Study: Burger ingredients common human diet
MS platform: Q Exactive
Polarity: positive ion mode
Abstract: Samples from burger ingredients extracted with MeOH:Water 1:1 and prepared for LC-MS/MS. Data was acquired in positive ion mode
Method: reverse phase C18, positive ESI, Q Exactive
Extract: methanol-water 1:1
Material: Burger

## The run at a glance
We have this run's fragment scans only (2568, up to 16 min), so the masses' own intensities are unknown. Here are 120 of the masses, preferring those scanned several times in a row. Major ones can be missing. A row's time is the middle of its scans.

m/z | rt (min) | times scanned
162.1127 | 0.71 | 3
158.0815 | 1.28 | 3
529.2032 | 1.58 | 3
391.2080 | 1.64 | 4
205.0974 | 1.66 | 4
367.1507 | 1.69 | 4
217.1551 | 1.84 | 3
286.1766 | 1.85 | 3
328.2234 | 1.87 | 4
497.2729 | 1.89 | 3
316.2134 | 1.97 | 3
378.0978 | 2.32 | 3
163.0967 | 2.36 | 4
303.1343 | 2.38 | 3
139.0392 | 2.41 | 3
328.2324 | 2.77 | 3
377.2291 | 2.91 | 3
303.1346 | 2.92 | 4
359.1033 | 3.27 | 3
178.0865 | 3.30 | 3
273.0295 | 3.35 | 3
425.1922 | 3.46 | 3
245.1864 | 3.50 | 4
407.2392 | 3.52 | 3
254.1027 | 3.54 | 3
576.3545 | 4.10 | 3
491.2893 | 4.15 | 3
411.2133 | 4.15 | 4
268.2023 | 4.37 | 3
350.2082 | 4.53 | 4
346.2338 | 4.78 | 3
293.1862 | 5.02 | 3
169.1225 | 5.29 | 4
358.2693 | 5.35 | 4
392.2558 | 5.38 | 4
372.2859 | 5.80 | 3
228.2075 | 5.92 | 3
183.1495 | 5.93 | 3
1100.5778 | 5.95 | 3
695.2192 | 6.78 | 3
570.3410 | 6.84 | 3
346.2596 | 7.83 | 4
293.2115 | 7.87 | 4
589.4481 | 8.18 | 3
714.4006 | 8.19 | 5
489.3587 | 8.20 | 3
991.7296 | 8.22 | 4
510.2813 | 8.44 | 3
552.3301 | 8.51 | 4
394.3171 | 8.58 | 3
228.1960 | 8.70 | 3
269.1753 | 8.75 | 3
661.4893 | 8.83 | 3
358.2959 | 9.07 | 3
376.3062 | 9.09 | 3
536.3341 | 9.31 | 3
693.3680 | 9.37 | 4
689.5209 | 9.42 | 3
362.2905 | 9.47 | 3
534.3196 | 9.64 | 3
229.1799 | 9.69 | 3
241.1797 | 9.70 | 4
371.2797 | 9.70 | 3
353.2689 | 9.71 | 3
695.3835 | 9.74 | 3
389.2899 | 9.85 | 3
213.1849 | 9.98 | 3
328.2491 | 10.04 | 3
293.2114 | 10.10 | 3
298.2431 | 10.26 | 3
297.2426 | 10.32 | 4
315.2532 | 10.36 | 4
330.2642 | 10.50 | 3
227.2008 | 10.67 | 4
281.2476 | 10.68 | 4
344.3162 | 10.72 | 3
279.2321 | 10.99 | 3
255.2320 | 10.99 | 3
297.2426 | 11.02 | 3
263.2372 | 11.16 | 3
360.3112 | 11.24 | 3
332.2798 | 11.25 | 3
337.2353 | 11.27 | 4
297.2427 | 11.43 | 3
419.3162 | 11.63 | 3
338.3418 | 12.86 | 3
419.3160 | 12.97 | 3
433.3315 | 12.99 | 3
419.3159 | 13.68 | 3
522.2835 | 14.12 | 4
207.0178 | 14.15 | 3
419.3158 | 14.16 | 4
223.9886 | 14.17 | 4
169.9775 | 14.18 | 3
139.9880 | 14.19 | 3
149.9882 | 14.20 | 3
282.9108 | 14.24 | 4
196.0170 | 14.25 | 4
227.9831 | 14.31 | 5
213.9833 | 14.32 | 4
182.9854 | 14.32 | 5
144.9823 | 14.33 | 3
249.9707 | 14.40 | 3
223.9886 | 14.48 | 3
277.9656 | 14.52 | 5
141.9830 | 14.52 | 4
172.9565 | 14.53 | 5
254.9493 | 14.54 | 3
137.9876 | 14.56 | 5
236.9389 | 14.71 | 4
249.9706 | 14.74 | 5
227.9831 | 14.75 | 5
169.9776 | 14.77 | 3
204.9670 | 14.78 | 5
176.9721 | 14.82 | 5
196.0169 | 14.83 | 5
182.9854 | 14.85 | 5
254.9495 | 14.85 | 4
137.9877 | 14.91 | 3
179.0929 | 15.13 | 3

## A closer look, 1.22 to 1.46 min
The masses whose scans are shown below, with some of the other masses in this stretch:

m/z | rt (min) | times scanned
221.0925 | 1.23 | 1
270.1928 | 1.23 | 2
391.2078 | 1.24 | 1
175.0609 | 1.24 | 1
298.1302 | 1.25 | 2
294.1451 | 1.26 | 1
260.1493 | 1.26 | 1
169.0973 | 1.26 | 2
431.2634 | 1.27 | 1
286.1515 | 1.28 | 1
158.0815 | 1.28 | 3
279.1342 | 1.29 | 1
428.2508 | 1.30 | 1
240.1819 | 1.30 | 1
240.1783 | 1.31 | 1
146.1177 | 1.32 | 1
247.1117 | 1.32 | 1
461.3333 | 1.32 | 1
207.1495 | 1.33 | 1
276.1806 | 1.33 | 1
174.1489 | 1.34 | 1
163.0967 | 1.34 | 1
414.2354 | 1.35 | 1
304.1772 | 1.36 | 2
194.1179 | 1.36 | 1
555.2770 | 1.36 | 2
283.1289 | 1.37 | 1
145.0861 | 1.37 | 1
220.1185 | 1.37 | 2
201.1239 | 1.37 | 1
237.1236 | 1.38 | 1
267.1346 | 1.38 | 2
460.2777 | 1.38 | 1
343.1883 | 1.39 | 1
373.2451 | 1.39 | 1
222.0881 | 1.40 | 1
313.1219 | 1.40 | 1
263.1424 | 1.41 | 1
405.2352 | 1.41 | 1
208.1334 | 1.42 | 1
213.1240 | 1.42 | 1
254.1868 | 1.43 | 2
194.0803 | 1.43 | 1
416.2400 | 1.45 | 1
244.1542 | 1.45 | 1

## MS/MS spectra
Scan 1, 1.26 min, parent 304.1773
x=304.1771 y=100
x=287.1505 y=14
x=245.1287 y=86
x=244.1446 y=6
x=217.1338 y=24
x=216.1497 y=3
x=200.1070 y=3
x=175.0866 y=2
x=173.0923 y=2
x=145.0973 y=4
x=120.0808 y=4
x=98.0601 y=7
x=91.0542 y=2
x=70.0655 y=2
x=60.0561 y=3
[M+H]+ of C15H21N5O2; a weak lead is N=C(N)NCCCC1NC(=O)C(Cc2ccccc2)NC1=O or something close to it. Confidence 0.56. Class: Carboxylic acids and derivatives.
Peak assignments: 98.0601 C5H8NO+; 120.0808 C8H10N+ (loss of C7H12N4O2); 145.0973 C6H13N2O2+ (loss of C9H9N3); 217.1338 C13H17N2O+ (loss of C2H5N3O); 244.1446 C14H18N3O+ (loss of CH4N2O); 245.1287 C14H17N2O2+ (loss of CH5N3); 287.1505 C15H19N4O2+ (loss of NH3); 304.1771 precursor

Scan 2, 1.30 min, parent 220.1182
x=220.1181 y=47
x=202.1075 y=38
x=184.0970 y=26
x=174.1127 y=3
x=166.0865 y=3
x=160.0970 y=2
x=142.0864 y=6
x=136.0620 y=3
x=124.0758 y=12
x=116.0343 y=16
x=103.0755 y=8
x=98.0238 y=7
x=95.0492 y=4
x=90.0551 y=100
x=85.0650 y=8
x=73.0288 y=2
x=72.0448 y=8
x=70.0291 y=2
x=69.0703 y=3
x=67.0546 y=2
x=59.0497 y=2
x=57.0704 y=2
Neutral formula C9H17NO5 ([M+H]+); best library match pantothenic acid, SMILES CC(C)(CO)C(O)C(=O)NCCC(=O)O. Belongs to Organic oxygen compounds > Organooxygen compounds.
Peak assignments: 57.0704 C4H9+ (loss of C5H9NO5); 59.0497 C3H7O+ (loss of C6H11NO4); 67.0546 C5H7+ (loss of C4H11NO5); 69.0703 C5H9+ (loss of C4H9NO5); 70.0291 C3H4NO+ (loss of C6H14O4); 72.0448 C3H6NO+ (loss of C6H12O4); 73.0288 C3H5O2+ (loss of C6H13NO3); 85.0650 C5H9O+ (loss of C4H9NO4); 90.0551 C3H8NO2+ (loss of C6H10O3); 95.0492 C6H7O+; 98.0238 C4H4NO2+; 103.0755 C5H11O2+ (*C(O)C(C)(C)CO); 116.0343 C4H6NO3+ (*C(=O)NCCC(=O)O); 124.0758 C7H10NO+; 142.0864 C7H12NO2+ (loss of C2H6O3); 160.0970 C7H14NO3+ (*CNC(=O)C(O)C(C)(C)CO); 166.0865 C9H12NO2+ (loss of 3 H2O); 174.1127 C8H16NO3+ (loss of CH2O2); 184.0970 C9H14NO3+ (loss of 2 H2O); 202.1075 C9H16NO4+ (loss of H2O); 220.1181 precursor

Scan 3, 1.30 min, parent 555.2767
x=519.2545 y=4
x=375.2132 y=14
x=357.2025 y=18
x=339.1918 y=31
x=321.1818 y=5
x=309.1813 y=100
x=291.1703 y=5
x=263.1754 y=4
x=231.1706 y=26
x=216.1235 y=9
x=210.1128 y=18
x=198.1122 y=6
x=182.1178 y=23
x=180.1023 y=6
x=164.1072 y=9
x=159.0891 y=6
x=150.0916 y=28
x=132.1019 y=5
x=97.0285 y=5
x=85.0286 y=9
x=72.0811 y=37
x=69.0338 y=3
Neutral losses: C6H12O6 to 375.2132, C12H20O10 to 231.1706. Low-mass fragments fit 164.1072 C10H14NO+, 150.0916 C9H12NO+, 85.0286 C4H5O2+, 72.0811 C4H10N+.

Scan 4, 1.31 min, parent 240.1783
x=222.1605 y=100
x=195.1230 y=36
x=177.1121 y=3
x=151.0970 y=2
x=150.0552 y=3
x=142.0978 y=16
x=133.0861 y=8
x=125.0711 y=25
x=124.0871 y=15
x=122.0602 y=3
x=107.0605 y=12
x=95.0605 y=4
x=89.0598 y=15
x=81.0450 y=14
No confident match or formula.

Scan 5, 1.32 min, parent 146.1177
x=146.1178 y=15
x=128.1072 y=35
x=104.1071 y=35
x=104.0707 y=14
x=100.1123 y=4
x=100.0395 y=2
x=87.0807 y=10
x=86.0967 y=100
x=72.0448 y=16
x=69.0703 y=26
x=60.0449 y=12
The ion is C7H16NO2+. Confidence 1.00.
Peak assignments: 60.0449 C2H6NO+ (loss of C5H10O); 69.0703 C5H9+ (loss of C2H7NO2); 72.0448 C3H6NO+ (loss of C4H10O); 86.0967 C5H12N+ (loss of C2H4O2); 87.0807 C5H11O+ (loss of C2H5NO); 100.1123 C6H14N+ (loss of CH2O2); 104.0707 C4H10NO2+ (loss of C3H6); 104.1071 C5H14NO+ (loss of C2H2O); 128.1072 C7H14NO+ (loss of H2O); 146.1178 precursor

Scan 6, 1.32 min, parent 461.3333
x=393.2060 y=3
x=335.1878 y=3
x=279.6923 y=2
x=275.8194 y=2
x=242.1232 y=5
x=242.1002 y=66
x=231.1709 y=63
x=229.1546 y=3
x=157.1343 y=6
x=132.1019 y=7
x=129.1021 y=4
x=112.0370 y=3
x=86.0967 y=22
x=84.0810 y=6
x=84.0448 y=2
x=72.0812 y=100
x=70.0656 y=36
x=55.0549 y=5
The ion is C22H45N4O6+. Confidence 0.98. Class: Carboxylic acids and derivatives.
Peak assignments: 55.0549 C4H7+; 70.0656 C4H8N+; 72.0812 C4H10N+; 84.0810 C5H10N+; 86.0967 C5H12N+; 129.1021 C6H13N2O+; 132.1019 C6H14NO2+; 157.1343 C8H17N2O+; 231.1709 C11H23N2O3+; 242.1002 C9H14N4O4+•

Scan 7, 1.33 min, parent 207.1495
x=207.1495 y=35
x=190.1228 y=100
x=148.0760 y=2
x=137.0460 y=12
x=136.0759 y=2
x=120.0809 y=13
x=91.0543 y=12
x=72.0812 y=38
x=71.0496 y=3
Likely formula C12H18N2O ([M+H]+, ion C12H19N2O+). Confidence 0.99. Class: Benzene and substituted derivatives.
Candidates for C12H18N2O [M+H]+, with the chance of each: N-(4-aminobutyl)-2-phenylacetamide, NCCCCNC(=O)Cc1ccccc1 (in silico), p=22%; not listed, p=78%
Peak assignments: 72.0812 C4H10N+ (loss of C8H9NO); 91.0543 C7H7+ (loss of C5H12N2O); 120.0809 C8H10N+ (loss of C4H9NO); 190.1228 C12H16NO+ (loss of NH3); 207.1495 precursor

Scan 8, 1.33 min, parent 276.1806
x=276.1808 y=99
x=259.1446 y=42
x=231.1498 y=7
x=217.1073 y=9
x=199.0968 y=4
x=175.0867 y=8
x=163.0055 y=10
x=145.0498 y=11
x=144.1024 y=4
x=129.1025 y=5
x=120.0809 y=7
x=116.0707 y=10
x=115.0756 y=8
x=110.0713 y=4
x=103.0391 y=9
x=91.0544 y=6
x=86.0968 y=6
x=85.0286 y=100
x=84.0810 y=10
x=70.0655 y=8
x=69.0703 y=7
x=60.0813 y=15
acylcarnitine; CAR 6:0;O; C13H25NO5; [M+H]+.
Peak assignments: 60.0813 C3H10N+; 69.0703 C5H9+; 70.0655 C4H8N+; 84.0810 C5H10N+ (loss of C8H16O5); 85.0286 C4H5O2+ (loss of C9H21NO3); 86.0968 C5H12N+ (loss of C8H14O5); 91.0544 C7H7+; 103.0391 C4H7O3+ (loss of C9H19NO2); 115.0756 C6H11O2+ (loss of C7H15NO3); 116.0707 C5H10NO2+ (loss of C8H16O3); 120.0809 C8H10N+; 145.0498 C6H9O4+ (loss of C7H17NO); 199.0968 C10H15O4+; 217.1073 C10H17O5+ (loss of C3H9N); 276.1808 precursor

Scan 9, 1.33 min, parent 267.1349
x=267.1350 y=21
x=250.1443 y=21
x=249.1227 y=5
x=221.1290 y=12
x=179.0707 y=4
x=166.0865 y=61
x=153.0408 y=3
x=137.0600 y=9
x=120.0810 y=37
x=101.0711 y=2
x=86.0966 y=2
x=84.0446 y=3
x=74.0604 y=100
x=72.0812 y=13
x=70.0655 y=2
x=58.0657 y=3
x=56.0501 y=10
[M+H]+, C13H18N2O4, CC(O)C(N)C(=O)NC(Cc1ccccc1)C(=O)O, H-Thr-Phe-OH [level 2]. Compound class: Carboxylic acids and derivatives.
Peak assignments: 56.0501 C3H6N+; 58.0657 C3H8N+; 70.0655 C4H8N+ (loss of C9H11NO4); 72.0812 C4H10N+ (loss of C9H9NO4); 74.0604 C3H8NO+ (loss of C10H11NO3); 84.0446 C4H6NO+ (loss of C9H13NO3); 86.0966 C5H12N+ (loss of C8H7NO4); 101.0711 C4H9N2O+ (loss of C9H10O3); 120.0810 C8H10N+ phenylalanine immonium; 137.0600 C8H9O2+ (loss of C5H10N2O2); 166.0865 C9H12NO2+ (*NC(Cc1ccccc1)C(=O)O); 221.1290 C12H17N2O2+ (loss of CH2O2); 249.1227 C13H17N2O3+ (loss of H2O); 267.1350 precursor

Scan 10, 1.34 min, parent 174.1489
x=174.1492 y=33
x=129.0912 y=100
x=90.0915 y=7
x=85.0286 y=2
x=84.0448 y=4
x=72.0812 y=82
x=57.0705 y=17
Likely formula C9H19NO2 ([M+H]+, ion C9H20NO2+). Confidence 0.96.
Candidates for C9H19NO2 [M+H]+, with the chance of each: 2-(dimethylamino)ethyl 3-methylbutanoate, CC(C)CC(=O)OCCN(C)C, p=9%; 2-(dimethylamino)ethyl 2-methylbutanoate, CCC(C)C(=O)OCCN(C)C, p=5%; 2-(ethylamino)ethyl 3-methylbutanoate, CCNCCOC(=O)CC(C)C, p=4%; 1-(dimethylamino)ethyl pentanoate, CCCCC(=O)OC(C)N(C)C, p=4%; not listed, p=78%
Peak assignments: 57.0705 C4H9+ (loss of C5H11NO2); 72.0812 C4H10N+ (loss of C5H10O2); 90.0915 C4H12NO+ (loss of C5H8O); 129.0912 C7H13O2+ (loss of C2H7N); 174.1492 precursor

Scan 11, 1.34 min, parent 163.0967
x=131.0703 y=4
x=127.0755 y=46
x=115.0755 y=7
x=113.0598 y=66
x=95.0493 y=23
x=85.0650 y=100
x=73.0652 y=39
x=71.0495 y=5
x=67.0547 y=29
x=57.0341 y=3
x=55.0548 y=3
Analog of Mevalonate (CC(O)(CCO)CC(=O)O); mass difference +14.0157, +CH2. (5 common, 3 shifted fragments) So [M+H]+ of C7H14O4. The scaffold is a hypothesis.
Peak assignments: 55.0548 C4H7+ (loss of C3H8O4); 67.0547 C5H7+; 71.0495 C4H7O+ (loss of C3H8O3); 73.0652 C4H9O+ (loss of C3H6O3); 85.0650 C5H9O+ (loss of C2H6O3); 95.0493 C6H7O+; 113.0598 C6H9O2+; 127.0755 C7H11O2+ (loss of 2 H2O)

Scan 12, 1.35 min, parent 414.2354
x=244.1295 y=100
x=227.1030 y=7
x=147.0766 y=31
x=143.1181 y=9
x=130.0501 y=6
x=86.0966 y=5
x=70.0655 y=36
Likely formula C18H31N5O6 ([M+H]+, ion C18H32N5O6+). Confidence 1.00. Class: Polypeptides.
Candidates for C18H31N5O6 [M+H]+, with the chance of each: CC(C)CC(NC(=O)CN)C(=O)N1CCCC1C(=O)NC(CCC(N)=O)C(=O)O (in silico), p=6%; CCC(C)C(NC(=O)CN)C(=O)N1CCCC1C(=O)NC(CCC(N)=O)C(=O)O (in silico), p=5%; not listed, p=89%
Peak assignments: 70.0655 C4H8N+; 86.0966 C5H12N+; 130.0501 C5H8NO3+; 143.1181 C7H15N2O+; 147.0766 C5H11N2O3+; 227.1030 C10H15N2O4+ (loss of C8H17N3O2); 244.1295 C10H18N3O4+ (loss of C8H14N2O2)

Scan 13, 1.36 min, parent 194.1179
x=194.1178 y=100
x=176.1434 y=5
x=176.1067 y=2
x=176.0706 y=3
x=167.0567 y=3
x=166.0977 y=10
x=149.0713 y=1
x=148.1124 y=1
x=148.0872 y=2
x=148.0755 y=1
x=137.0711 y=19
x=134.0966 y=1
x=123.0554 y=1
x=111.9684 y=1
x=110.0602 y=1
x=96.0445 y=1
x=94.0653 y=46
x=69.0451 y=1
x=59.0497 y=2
Likely formula C11H15NO2 ([M+H]+, ion C11H16NO2+). Confidence 0.94.
Candidates for C11H15NO2 [M+H]+, with the chance of each: 4-(Butylamino)benzoic acid, CCCCNc1ccc(C(=O)O)cc1, p=21%; not listed, p=79%
Peak assignments: 59.0497 C3H7O+ (loss of C8H9NO); 94.0653 C6H8N+ (loss of C5H8O2); 176.1067 C11H14NO+ (loss of H2O); 194.1178 precursor

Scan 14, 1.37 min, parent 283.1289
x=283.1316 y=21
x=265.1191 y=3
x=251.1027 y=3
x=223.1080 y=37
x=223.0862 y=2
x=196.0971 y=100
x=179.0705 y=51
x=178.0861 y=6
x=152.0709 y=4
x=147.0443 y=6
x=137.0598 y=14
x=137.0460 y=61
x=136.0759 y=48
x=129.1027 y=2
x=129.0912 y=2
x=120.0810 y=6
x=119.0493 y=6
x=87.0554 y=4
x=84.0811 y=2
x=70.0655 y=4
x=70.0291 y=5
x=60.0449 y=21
Likely formula C13H18N2O5 ([M+H]+, ion C13H19N2O5+). Confidence 0.96. Class: Carboxylic acids and derivatives.
Candidates for C13H18N2O5 [M+H]+, with the chance of each: COC(=O)C(Cc1ccc(O)cc1)NC(=O)C(N)CO (in silico), p=22%; not listed, p=78%
Peak assignments: 60.0449 C2H6NO+; 70.0291 C3H4NO+; 70.0655 C4H8N+; 87.0554 C3H7N2O+ (loss of C10H12O4); 119.0493 C8H7O+ (loss of C5H12N2O4); 120.0810 C8H10N+ (loss of C5H9NO5); 136.0759 C8H10NO+ (loss of C5H9NO4); 137.0598 C8H9O2+ (loss of C5H10N2O3); 147.0443 C9H7O2+ (loss of C4H12N2O3); 178.0861 C10H12NO2+ (loss of C3H7NO3); 179.0705 C10H11O3+ (loss of C3H8N2O2); 196.0971 C10H14NO3+ (loss of C3H5NO2); 223.1080 C11H15N2O3+ (loss of C2H4O2); 283.1316 precursor

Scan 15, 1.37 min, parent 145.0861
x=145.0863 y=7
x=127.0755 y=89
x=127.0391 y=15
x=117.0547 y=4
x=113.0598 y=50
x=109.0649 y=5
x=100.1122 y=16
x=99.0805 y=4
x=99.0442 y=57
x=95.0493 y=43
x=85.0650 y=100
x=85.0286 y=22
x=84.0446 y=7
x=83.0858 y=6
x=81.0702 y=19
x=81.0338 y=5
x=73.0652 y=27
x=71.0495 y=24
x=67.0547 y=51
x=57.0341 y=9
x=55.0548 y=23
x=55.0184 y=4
Likely formula C7H12O3 ([M+H]+, ion C7H13O3+). Confidence 0.82.
Peak assignments: 55.0184 C3H3O+ (loss of C4H10O2); 55.0548 C4H7+ (loss of C3H6O3); 57.0341 C3H5O+ (loss of C4H8O2); 67.0547 C5H7+ (loss of C2H6O3); 71.0495 C4H7O+ (loss of C3H6O2); 73.0652 C4H9O+ (loss of C3H4O2); 81.0338 C5H5O+; 81.0702 C6H9+ (loss of CH2O2 + H2O); 83.0858 C6H11+ (loss of CH2O3); 85.0286 C4H5O2+ (loss of C3H8O); 85.0650 C5H9O+ (loss of C2H4O2); 95.0493 C6H7O+; 99.0442 C5H7O2+ (loss of C2H6O); 99.0805 C6H11O+ (loss of CH2O2); 109.0649 C7H9O+ (loss of 2 H2O); 113.0598 C6H9O2+ (loss of CH4O); 117.0547 C5H9O3+ (loss of C2H4); 127.0755 C7H11O2+ (loss of H2O); 145.0863 precursor

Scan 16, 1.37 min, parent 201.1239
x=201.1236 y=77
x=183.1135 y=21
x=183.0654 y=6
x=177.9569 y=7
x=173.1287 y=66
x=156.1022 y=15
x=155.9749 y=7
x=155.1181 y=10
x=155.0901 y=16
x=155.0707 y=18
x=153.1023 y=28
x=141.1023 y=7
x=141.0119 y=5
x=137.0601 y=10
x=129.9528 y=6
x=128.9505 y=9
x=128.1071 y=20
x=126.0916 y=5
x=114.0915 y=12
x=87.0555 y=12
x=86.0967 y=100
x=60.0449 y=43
The ion is C9H17N2O3+. Possibly formed in the source. Confidence 1.00.
Peak assignments: 60.0449 C2H6NO+ (loss of C7H11NO2); 86.0967 C5H12N+ (loss of C4H5NO3); 87.0555 C3H7N2O+ (loss of C6H10O2); 114.0915 C6H12NO+ (loss of C3H5NO2); 126.0916 C7H12NO+ (loss of C2H5NO2); 128.1071 C7H14NO+ (loss of C2H3NO2); 137.0601 C8H9O2+; 141.1023 C7H13N2O+ (loss of C2H4O2); 153.1023 C8H13N2O+ (loss of CH4O2); 155.0707 C8H11O3+ (loss of CH6N2); 155.1181 C8H15N2O+ (loss of CH2O2); 156.1022 C8H14NO2+ (loss of CH3NO); 173.1287 C8H17N2O2+ (loss of CO); 183.1135 C9H15N2O2+ (loss of H2O); 201.1236 precursor

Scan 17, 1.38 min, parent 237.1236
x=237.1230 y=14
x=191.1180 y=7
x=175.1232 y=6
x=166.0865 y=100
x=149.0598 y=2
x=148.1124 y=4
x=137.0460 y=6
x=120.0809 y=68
Likely formula C12H16N2O3 ([M+H]+, ion C12H17N2O3+). Confidence 0.99. Class: Carboxylic acids and derivatives.
Candidates for C12H16N2O3 [M+H]+, with the chance of each: Ala-phe, CC(N)C(=O)NC(Cc1ccccc1)C(=O)O, p=30%; not listed, p=70%
Peak assignments: 120.0809 C8H10N+ (loss of C4H7NO3); 148.1124 C10H14N+ (loss of C2H3NO3); 166.0865 C9H12NO2+ (loss of C3H5NO); 175.1232 C11H15N2+ (loss of CH2O3); 191.1180 C11H15N2O+ (loss of CH2O2); 237.1230 precursor

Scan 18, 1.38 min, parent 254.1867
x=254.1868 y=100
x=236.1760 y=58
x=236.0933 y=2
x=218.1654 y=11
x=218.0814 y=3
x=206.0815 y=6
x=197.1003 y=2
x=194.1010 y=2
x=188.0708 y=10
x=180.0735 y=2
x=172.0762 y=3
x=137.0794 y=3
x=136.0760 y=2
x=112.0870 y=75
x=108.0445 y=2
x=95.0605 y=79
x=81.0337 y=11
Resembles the [M+H]+ spectrum of 3-hydroxynonanoyl histamine (CCCCCCC(O)CC(=O)NCCc1c[nH]cn1, m/z 268.2020); the precursor differs by -CH2. 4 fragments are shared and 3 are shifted. That gives C13H23N3O2 ([M+H]+). The link is tentative.
Peak assignments: 95.0605 C5H7N2+ (loss of C8H17NO2); 112.0870 C5H10N3+ (loss of C8H14O2); 218.1654 C13H20N3+ (loss of 2 H2O); 236.1760 C13H22N3O+ (loss of H2O); 254.1868 precursor

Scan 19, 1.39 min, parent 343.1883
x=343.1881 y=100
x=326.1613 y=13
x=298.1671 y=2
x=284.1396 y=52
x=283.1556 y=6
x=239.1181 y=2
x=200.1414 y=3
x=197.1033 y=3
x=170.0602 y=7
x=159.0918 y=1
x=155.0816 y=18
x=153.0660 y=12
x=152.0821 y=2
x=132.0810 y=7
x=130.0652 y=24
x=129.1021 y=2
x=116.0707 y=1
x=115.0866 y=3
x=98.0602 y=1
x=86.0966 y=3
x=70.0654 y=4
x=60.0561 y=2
[M+H]+ of C17H22N6O2; a weak lead is NC(N)=NCCCC1NC(=O)C(Cc2c[nH]c3ccccc23)NC1=O or something close to it. Confidence 0.55. Class: Indoles and derivatives.
Peak assignments: 70.0654 C4H8N+; 86.0966 C5H12N+; 115.0866 C5H11N2O+; 130.0652 C9H8N+; 132.0810 C9H10N+; 153.0660 C7H9N2O2+ (loss of C10H14N4); 155.0816 C7H11N2O2+ (loss of C10H12N4); 170.0602 C11H8NO+ (loss of C6H15N5O); 197.1033 C8H13N4O2+ (loss of C9H10N2); 283.1556 C16H19N4O+ (loss of CH4N2O); 284.1396 C16H18N3O2+ (loss of CH5N3); 326.1613 C17H20N5O2+ (loss of NH3); 343.1881 precursor

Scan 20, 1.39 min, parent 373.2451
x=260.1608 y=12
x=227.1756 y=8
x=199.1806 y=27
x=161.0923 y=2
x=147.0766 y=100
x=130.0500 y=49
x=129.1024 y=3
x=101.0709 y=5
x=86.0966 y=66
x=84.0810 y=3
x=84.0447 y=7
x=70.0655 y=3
Likely formula C17H32N4O5 ([M+H]+, ion C17H33N4O5+). Confidence 0.96.
Peak assignments: 84.0447 C4H6NO+; 86.0966 C5H12N+; 101.0709 C4H9N2O+; 130.0500 C5H8NO3+; 147.0766 C5H11N2O3+; 199.1806 C11H23N2O+ (loss of C6H10N2O4); 227.1756 C12H23N2O2+ (loss of C5H10N2O3); 260.1608 C11H22N3O4+ (loss of C6H11NO)

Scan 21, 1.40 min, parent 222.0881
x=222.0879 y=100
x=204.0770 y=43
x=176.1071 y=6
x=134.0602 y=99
Tentative composition C10H12N3O3+. Confidence 0.67.
Peak assignments: 134.0602 C8H8NO+ (loss of C2H4N2O2); 204.0770 C10H10N3O2+ (loss of H2O); 222.0879 precursor

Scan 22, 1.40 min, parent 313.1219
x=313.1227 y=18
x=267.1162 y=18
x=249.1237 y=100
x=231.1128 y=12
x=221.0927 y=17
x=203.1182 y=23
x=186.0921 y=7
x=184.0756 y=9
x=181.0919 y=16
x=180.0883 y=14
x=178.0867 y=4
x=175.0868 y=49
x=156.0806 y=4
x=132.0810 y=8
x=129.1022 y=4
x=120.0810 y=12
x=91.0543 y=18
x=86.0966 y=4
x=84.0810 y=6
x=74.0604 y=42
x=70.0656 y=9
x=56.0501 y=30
Likely formula C14H20N2O4S ([M+H]+, ion C14H21N2O4S+). Confidence 0.98. Class: Carboxylic acids and derivatives.
Candidates for C14H20N2O4S [M+H]+, with the chance of each: CS(=O)CCC(N)C(=O)NC(Cc1ccccc1)C(=O)O (in silico), p=22%; not listed, p=78%
Peak assignments: 56.0501 C3H6N+; 70.0656 C4H8N+; 74.0604 C3H8NO+; 84.0810 C5H10N+; 86.0966 C5H12N+; 91.0543 C7H7+; 120.0810 C8H10N+ (loss of C6H11NO4S); 129.1022 C6H13N2O+ (loss of C8H8O3S); 132.0810 C9H10N+ (loss of C5H11NO4S); 156.0806 C11H10N+; 175.0868 C10H11N2O+ (loss of C4H10O3S); 178.0867 C10H12NO2+ (loss of C4H9NO2S); 181.0919 C10H15NS+•; 184.0756 C12H10NO+; 186.0921 C12H12NO+; 203.1182 C12H15N2O+ (loss of C2H6O3S); 221.0927 C11H13N2O3+ (loss of C3H8OS); 231.1128 C13H15N2O2+; 249.1237 C13H17N2O3+ (loss of CH4OS); 267.1162 C13H19N2O2S+ (loss of CH2O2); 313.1227 precursor

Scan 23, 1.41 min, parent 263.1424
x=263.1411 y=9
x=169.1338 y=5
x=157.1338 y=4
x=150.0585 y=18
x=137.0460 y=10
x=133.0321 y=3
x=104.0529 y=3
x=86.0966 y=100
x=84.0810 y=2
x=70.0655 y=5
Likely formula C11H22N2O3S ([M+H]+, ion C11H23N2O3S+). Confidence 0.93. Class: Carboxylic acids and derivatives.
Candidates for C11H22N2O3S [M+H]+, with the chance of each: Leu-met, CSCCC(NC(=O)C(N)CC(C)C)C(=O)O, p=17%; H-Ile-Met-OH, CCC(C)C(N)C(=O)NC(CCSC)C(=O)O, p=7%; not listed, p=76%
Peak assignments: 70.0655 C4H8N+ (loss of C7H15NO3S); 86.0966 C5H12N+ (loss of C6H11NO3S); 150.0585 C5H12NO2S+ (loss of C6H11NO); 157.1338 C8H17N2O+ (loss of C3H6O2S); 169.1338 C9H17N2O+ (loss of C2H6O2S); 263.1411 precursor

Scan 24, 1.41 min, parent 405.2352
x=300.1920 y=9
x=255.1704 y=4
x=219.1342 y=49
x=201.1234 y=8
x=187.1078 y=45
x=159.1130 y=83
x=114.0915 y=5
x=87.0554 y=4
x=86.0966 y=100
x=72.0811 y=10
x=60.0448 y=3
Likely formula C17H32N4O7 ([M+H]+, ion C17H33N4O7+). Confidence 1.00. Class: Polypeptides.
Candidates for C17H32N4O7 [M+H]+, with the chance of each: CC(C)CC(NC(=O)C(NC(=O)C(N)CO)C(C)C)C(=O)NC(CO)C(=O)O, p=44%; CCC(C)C(NC(=O)C(NC(=O)C(N)CO)C(C)C)C(=O)NC(CO)C(=O)O (in silico), p=4%; not listed, p=52%
Peak assignments: 72.0811 C4H10N+; 86.0966 C5H12N+; 87.0554 C3H7N2O+; 114.0915 C6H12NO+; 159.1130 C7H15N2O2+; 187.1078 C8H15N2O3+; 201.1234 C9H17N2O3+; 219.1342 C9H19N2O4+ (loss of C8H14N2O3); 255.1704 C13H23N2O3+ (loss of C4H10N2O4); 300.1920 C14H26N3O4+ (loss of C3H7NO3)

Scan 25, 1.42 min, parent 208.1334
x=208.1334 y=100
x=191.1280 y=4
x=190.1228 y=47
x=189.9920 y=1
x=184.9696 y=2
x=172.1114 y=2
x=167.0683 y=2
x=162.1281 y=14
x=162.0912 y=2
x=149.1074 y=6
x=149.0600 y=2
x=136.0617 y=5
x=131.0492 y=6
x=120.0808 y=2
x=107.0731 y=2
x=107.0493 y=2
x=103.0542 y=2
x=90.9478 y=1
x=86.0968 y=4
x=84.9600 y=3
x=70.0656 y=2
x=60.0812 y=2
The ion is C12H18NO2+. Confidence 1.00.
Peak assignments: 60.0812 C3H10N+ (loss of C9H8O2); 70.0656 C4H8N+ (loss of C8H10O2); 86.0968 C5H12N+ (loss of C7H6O2); 103.0542 C8H7+ (loss of C4H11NO2); 131.0492 C9H7O+; 149.0600 C9H9O2+ (loss of C3H9N); 162.0912 C10H12NO+ (loss of C2H6O); 162.1281 C11H16N+ (loss of CH2O2); 190.1228 C12H16NO+ (loss of H2O); 208.1334 precursor

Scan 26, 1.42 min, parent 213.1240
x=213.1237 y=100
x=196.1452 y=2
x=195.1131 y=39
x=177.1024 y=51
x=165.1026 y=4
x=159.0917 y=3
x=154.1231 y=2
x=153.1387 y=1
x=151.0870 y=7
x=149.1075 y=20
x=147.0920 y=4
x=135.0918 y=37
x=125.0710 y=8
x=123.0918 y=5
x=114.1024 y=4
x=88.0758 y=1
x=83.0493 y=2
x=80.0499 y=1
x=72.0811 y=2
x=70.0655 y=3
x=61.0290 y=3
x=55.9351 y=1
The ion is C10H17N2O3+. Confidence 1.00. Class: Diazines.
Peak assignments: 61.0290 C2H5O2+ (loss of C8H12N2O); 70.0655 C4H8N+ (loss of C6H9NO3); 72.0811 C4H10N+ (loss of C6H7NO3); 123.0918 C7H11N2+ (loss of C3H6O3); 125.0710 C6H9N2O+ (loss of C4H8O2); 135.0918 C8H11N2+ (loss of C2H6O3); 147.0920 C9H11N2+; 149.1075 C9H13N2+ (loss of CH2O2 + H2O); 151.0870 C8H11N2O+ (loss of C2H6O2); 159.0917 C10H11N2+ (loss of 3 H2O); 165.1026 C9H13N2O+ (loss of CH4O2); 177.1024 C10H13N2O+ (loss of 2 H2O); 195.1131 C10H15N2O2+ (loss of H2O); 213.1237 precursor

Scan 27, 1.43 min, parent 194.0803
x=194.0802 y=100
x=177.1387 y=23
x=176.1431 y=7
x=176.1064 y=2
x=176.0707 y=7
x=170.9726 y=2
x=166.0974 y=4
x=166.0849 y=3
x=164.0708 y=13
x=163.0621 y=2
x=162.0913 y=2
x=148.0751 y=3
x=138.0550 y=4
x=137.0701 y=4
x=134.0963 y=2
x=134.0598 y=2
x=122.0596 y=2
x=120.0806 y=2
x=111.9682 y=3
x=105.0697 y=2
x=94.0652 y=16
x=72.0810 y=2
Neutral losses: H2O to 176.0707, CO to 166.0849, CH2O to 164.0708, CH2O2 to 148.0751. Low-mass fragments fit 138.0550 C7H8NO2+, 134.0963 C9H12N+, 120.0806 C8H10N+, 105.0697 C8H9+, 94.0652 C6H8N+, 72.0810 C4H10N+.

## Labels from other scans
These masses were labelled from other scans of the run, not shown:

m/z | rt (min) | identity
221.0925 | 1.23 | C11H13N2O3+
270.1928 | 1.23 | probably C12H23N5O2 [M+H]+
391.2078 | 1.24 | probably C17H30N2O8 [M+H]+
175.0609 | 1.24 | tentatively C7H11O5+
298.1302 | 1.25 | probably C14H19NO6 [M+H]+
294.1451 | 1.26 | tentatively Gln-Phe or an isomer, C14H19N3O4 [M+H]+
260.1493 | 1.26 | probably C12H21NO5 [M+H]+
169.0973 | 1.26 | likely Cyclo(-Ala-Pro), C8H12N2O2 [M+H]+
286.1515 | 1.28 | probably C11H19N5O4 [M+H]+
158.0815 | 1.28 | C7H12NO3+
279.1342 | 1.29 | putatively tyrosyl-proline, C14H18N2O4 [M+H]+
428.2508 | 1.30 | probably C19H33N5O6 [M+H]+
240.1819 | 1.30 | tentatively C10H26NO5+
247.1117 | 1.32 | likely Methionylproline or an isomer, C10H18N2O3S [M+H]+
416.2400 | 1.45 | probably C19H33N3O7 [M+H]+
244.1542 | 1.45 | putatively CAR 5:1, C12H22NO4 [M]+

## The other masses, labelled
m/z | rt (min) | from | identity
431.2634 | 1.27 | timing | probably [M+NH4]+ of the molecule that gives 414.2354 (C18H31N5O6)
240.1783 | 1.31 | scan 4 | not assigned
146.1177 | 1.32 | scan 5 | C7H16NO2+
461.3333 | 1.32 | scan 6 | C22H45N4O6+
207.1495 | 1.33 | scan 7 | probably C12H18N2O [M+H]+
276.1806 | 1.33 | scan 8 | CAR 6:0;O, C13H25NO5 [M+H]+
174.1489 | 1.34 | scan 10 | probably C9H19NO2 [M+H]+
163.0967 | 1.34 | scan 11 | probably C7H14O4 [M+H]+
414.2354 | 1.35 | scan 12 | probably C18H31N5O6 [M+H]+
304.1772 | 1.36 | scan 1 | tentatively N=C(N)NCCCC1NC(=O)C(Cc2ccccc2)NC1=O or an isomer, C15H21N5O2 [M+H]+
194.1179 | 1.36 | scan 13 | probably C11H15NO2 [M+H]+
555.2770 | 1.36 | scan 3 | not assigned
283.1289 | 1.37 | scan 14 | probably C13H18N2O5 [M+H]+
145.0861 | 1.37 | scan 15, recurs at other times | probably C7H12O3 [M+H]+ (perhaps background, or a peak's tail)
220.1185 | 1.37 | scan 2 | putatively pantothenic acid, C9H17NO5 [M+H]+
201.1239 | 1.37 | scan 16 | C9H17N2O3+
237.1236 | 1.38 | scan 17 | probably C12H16N2O3 [M+H]+
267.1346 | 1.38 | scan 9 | putatively H-Thr-Phe-OH, C13H18N2O4 [M+H]+
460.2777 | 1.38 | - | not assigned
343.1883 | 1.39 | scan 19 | tentatively NC(N)=NCCCC1NC(=O)C(Cc2c[nH]c3ccccc23)NC1=O or an isomer, C17H22N6O2 [M+H]+
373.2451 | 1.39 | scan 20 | probably C17H32N4O5 [M+H]+
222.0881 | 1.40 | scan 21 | tentatively C10H12N3O3+
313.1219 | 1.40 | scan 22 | probably C14H20N2O4S [M+H]+
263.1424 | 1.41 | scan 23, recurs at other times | probably C11H22N2O3S [M+H]+ (perhaps background, or a peak's tail)
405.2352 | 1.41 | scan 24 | probably C17H32N4O7 [M+H]+
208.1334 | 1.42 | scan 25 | C12H18NO2+
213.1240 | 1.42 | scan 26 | C10H17N2O3+
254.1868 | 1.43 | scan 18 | probably C13H23N3O2 [M+H]+
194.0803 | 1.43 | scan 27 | not assigned

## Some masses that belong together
- At 1.35 min, 2 masses probably come from one molecule, C18H31N5O6: 414.2354 [M+H]+ and 431.2634 [M+NH4]+.